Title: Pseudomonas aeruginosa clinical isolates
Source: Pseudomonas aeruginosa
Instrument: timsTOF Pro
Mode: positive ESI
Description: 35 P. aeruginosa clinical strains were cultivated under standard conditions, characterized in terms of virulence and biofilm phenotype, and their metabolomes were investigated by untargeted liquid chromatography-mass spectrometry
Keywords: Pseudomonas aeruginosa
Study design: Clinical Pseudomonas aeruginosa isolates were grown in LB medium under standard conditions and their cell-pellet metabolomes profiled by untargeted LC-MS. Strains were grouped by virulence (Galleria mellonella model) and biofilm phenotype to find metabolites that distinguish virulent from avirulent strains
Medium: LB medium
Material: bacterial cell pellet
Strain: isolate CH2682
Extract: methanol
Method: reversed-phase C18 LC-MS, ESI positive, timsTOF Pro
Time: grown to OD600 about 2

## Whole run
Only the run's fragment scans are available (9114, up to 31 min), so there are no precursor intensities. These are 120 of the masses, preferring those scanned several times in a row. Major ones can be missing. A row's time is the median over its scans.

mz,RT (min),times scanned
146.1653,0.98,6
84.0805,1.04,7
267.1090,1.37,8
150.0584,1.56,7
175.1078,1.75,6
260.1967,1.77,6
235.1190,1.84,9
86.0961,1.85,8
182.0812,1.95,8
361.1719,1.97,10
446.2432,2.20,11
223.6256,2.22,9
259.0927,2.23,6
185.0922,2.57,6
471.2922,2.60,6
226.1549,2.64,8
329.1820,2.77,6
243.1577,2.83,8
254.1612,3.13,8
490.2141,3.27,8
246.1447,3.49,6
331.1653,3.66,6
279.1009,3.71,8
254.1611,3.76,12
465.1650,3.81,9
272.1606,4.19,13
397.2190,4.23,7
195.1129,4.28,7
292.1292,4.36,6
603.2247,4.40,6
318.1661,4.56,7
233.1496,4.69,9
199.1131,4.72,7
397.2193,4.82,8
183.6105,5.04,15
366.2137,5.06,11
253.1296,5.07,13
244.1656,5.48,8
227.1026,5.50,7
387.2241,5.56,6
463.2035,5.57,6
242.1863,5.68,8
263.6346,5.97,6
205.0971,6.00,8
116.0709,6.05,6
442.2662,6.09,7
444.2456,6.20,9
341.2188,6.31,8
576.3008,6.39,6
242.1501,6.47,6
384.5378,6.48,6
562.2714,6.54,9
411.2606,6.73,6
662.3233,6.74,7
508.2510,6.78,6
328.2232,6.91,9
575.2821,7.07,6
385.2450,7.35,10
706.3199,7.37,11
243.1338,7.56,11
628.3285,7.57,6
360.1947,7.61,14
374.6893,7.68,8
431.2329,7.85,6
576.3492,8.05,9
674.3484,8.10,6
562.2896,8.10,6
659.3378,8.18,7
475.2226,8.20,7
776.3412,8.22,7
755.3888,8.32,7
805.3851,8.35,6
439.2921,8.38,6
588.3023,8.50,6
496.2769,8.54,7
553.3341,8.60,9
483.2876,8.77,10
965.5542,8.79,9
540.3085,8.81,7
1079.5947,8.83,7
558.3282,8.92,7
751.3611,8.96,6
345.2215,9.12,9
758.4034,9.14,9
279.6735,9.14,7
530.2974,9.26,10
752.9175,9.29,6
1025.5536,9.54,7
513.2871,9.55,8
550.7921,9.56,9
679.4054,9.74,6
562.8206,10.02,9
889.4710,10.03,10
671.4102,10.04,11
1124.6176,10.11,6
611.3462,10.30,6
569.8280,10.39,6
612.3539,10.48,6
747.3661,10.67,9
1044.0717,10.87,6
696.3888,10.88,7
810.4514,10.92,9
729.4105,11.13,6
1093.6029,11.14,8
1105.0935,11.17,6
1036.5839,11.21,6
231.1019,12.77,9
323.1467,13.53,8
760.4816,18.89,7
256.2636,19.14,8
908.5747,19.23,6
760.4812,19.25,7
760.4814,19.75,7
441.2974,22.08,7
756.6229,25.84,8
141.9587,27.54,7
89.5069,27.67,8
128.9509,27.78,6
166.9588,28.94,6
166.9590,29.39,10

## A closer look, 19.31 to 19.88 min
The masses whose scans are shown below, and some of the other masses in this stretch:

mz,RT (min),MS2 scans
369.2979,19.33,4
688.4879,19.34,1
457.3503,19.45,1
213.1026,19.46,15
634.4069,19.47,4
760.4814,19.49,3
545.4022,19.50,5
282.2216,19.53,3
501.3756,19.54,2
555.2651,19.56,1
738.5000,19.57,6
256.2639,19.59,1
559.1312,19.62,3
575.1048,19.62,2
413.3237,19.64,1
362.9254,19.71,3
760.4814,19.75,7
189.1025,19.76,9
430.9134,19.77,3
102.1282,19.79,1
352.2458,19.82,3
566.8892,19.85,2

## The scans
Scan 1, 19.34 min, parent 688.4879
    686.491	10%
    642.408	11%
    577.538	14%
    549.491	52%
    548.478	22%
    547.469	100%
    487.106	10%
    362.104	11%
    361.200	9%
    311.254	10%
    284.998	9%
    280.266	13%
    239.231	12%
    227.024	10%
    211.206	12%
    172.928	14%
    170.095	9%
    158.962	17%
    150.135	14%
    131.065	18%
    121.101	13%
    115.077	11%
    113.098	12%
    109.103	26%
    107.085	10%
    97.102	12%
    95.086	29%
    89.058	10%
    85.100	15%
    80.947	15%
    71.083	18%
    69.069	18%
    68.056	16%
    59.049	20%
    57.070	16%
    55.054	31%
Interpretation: Fragments are those of a phosphatidylethanolamine. Mass fits PE 32:2, C37H70NO8P, as [M+H]+.
Assigned peaks:
55.054 C4H7+
57.070 C4H9+
59.049 C3H7O+
85.100 C6H13+
95.086 C7H11+
97.102 C7H13+
107.085 C8H11+
121.101 C9H13+
211.206 C14H27O+

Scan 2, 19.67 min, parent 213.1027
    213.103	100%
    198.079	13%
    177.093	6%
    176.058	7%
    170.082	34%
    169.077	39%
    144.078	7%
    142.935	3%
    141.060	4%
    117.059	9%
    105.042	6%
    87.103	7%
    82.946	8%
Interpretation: Ion formula C13H13N2O+; adduct and structure open. This scan alone may not settle the call.

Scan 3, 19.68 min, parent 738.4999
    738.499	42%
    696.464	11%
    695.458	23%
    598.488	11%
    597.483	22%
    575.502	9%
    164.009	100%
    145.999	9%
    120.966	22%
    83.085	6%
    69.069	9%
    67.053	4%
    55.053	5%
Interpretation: Precursor loses C2H8NO4P to 597.483. Small ions: 83.085 C6H11+.

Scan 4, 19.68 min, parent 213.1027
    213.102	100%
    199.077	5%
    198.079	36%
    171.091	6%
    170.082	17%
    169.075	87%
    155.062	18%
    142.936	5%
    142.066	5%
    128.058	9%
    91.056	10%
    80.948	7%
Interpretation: Ion C13H13N2O+, likely [M+H]+ of C13H12N2O; structure open. This scan alone may not settle the call. Estimated probability 0.86.
Structure candidates for C13H12N2O [M+H]+, most likely first:
Harmine, COc1ccc2c(c1)[nH]c1c(C)nccc12 (0.33)
6-Methoxyharman, COc1ccc2[nH]c3c(C)nccc3c2c1 (0.12)
7-methoxy-1-methyl-2H-pyrido[3,4-b]indole, COc1ccc2c3cc[nH]c(C)c-3nc2c1 (0.04)
none of these (0.51)
Assigned peaks:
169.075 C11H9N2+
171.091 C11H11N2+
198.079 C12H10N2O+•
213.102 C13H13N2O+ (precursor)

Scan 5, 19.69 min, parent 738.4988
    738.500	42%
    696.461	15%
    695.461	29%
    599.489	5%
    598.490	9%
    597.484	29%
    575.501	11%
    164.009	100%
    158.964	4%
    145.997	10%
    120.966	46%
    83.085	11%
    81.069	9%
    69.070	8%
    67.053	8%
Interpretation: Small ions: 81.069 C6H9+, 69.070 C5H9+.

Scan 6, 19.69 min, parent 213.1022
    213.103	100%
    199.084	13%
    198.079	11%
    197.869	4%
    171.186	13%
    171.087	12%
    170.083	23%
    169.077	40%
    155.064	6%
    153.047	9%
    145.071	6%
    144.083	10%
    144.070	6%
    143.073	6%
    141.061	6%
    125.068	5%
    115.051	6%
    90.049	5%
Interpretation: Ion formula C13H13N2O+; adduct and structure open. This scan alone may not settle the call.

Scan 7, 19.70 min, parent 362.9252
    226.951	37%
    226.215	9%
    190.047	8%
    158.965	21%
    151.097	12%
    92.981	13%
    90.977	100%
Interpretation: Reads as salt cluster ion. Estimated probability 0.80.

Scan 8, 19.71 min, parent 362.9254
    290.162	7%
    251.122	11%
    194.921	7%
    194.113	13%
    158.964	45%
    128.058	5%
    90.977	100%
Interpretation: Reads as salt cluster ion. Estimated probability 0.65.

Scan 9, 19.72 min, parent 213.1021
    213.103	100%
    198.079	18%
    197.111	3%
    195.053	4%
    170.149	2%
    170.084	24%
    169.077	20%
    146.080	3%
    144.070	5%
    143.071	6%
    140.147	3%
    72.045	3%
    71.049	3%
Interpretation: Ion C13H13N2O+, likely [M+H]+ of C13H12N2O; structure open. This scan alone may not settle the call. Estimated probability 0.86.
Structure candidates for C13H12N2O [M+H]+, most likely first:
Harmine, COc1ccc2c(c1)[nH]c1c(C)nccc12 (0.39)
6-Methoxyharman, COc1ccc2[nH]c3c(C)nccc3c2c1 (0.15)
4-Methoxy-1-methyl-9h-pyrido[3,4-b]indole, COc1cnc(C)c2[nH]c3ccccc3c12 (0.03)
none of these (0.43)
Assigned peaks:
71.049 C4H7O+
72.045 C3H6NO+
170.084 C11H10N2+•
198.079 C12H10N2O+•
213.103 C13H13N2O+ (precursor)

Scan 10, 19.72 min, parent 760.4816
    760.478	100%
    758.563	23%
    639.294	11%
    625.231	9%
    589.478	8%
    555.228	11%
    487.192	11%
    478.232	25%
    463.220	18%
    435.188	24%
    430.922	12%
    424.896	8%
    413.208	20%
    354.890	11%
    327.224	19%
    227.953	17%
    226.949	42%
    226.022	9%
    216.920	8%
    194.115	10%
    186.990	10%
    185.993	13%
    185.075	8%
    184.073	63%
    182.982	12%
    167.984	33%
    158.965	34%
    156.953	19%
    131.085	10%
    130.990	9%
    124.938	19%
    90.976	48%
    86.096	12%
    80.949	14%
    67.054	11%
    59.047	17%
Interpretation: Small ions: 131.085 C10H11+, 86.096 C5H12N+, 67.054 C5H7+.

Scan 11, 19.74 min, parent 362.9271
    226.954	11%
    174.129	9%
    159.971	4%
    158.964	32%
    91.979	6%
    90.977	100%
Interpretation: Reads as salt cluster ion. Estimated probability 0.80.

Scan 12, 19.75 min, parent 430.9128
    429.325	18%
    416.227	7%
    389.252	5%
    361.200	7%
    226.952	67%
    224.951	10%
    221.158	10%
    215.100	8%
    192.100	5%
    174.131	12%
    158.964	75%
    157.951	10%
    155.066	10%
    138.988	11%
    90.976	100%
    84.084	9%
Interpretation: Reads as salt cluster ion. Estimated probability 0.80.

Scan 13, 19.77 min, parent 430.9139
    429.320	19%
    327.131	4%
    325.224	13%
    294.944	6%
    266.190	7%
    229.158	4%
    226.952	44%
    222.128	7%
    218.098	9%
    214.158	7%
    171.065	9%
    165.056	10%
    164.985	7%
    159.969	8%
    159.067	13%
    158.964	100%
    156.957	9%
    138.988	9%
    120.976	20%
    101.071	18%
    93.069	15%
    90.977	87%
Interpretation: Reads as salt cluster ion. Estimated probability 0.80.

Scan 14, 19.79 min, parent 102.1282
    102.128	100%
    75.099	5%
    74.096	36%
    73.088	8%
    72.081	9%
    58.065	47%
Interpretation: Likely Triethylamine, CCN(CC)CC (C6H15N, [M+H]+). Estimated probability 0.76. Class: Organonitrogen compounds. This scan alone may not settle the call.
Structure candidates for C6H15N [M+H]+, most likely first:
Triethylamine, CCN(CC)CC (0.76)
none of these (0.24)
Assigned peaks:
58.065 C3H8N+
72.081 C4H10N+
74.096 C4H12N+
102.128 C6H16N+ (precursor)

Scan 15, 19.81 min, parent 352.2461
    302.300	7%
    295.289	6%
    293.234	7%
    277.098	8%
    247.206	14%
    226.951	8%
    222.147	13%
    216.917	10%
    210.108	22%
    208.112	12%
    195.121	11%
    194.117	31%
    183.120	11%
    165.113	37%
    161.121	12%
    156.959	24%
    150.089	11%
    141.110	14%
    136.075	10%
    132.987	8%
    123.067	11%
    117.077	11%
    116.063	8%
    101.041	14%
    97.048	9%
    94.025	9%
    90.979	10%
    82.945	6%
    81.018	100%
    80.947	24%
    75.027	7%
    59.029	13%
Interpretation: Tentative composition C18H35NNaO4+. This scan alone may not settle the call.

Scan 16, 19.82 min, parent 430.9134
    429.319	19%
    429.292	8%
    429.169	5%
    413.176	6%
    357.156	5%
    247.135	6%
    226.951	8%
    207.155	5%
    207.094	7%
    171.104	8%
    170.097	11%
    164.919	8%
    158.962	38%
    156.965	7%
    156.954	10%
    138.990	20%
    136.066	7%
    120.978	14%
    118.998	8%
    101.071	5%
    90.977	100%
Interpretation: Reads as salt cluster ion. This scan alone may not settle the call. Estimated probability 0.78.

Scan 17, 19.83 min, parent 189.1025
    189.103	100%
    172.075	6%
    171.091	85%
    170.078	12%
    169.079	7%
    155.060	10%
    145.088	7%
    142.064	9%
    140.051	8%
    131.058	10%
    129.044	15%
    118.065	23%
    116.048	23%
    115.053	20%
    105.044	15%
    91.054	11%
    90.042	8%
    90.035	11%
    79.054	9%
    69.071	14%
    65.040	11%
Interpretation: Ion C11H13N2O+, likely [M+H]+ of C11H12N2O; structure open. Estimated probability 0.90.
Assigned peaks:
79.054 C6H7+
90.035 C6H4N+
91.054 C7H7+
118.065 C8H8N+
129.044 C8H5N2+
142.064 C10H8N+
155.060 C10H7N2+
171.091 C11H11N2+
172.075 C11H10NO+
189.103 C11H13N2O+ (precursor)

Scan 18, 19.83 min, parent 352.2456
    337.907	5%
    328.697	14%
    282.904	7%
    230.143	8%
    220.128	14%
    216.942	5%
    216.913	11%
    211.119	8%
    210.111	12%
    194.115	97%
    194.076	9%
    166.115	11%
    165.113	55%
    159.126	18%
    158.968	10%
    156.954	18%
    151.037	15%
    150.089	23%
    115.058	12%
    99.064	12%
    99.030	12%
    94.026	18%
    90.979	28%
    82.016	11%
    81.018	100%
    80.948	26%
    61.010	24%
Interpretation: Ion C18H35NNaO4+, likely [M+Na]+ of C18H35NO4; structure open. Estimated probability 0.70.
Structure candidates for C18H35NO4 [M+Na]+, most likely first:
CCCCCCCCC1OOC(CCCCCCCC(N)=O)O1 (in silico) (0.18)
none of these (0.82)
Assigned peaks:
94.026 C3H5NNaO+
150.089 C7H13NNaO+
151.037 C6H8NaO3+
194.115 C9H17NNaO2+

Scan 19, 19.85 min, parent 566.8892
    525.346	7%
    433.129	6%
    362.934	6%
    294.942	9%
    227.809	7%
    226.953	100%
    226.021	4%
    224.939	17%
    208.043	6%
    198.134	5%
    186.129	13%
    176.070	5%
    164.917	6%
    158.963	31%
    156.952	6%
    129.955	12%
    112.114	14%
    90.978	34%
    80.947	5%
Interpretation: Reads as salt cluster ion. Estimated probability 0.80.

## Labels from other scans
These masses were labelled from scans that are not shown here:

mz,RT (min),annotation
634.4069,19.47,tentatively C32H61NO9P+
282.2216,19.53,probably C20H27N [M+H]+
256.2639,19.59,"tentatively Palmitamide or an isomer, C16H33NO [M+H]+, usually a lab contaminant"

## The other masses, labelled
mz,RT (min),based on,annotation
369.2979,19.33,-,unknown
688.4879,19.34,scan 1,"PE 32:2, C37H70NO8P [M+H]+"
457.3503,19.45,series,"probably a PEG-type polymer or detergent, one of a series 44.026 Da apart in neutral mass"
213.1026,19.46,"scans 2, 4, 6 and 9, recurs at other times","probably C13H12N2O [M+H]+ (perhaps background, or a peak's tail)"
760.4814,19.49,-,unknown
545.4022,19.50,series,"probably a PEG-type polymer or detergent, one of a series 44.026 Da apart in neutral mass"
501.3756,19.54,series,"probably a PEG-type polymer or detergent, one of a series 44.026 Da apart in neutral mass"
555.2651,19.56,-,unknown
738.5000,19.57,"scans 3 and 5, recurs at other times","unknown (perhaps background, or a peak's tail)"
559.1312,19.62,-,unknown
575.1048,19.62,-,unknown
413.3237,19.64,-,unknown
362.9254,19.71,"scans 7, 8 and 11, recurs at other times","probably a salt cluster ion (perhaps background, or a peak's tail)"
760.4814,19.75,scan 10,unknown
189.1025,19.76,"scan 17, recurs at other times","probably C11H12N2O [M+H]+ (perhaps background, or a peak's tail)"
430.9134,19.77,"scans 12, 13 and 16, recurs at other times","probably a salt cluster ion (perhaps background, or a peak's tail)"
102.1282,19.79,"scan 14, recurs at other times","likely Triethylamine, C6H15N [M+H]+, usually a lab contaminant (perhaps background, or a peak's tail)"
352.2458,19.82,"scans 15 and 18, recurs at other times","probably C18H35NO4 [M+Na]+ (perhaps background, or a peak's tail)"
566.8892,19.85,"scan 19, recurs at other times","probably a salt cluster ion (perhaps background, or a peak's tail)"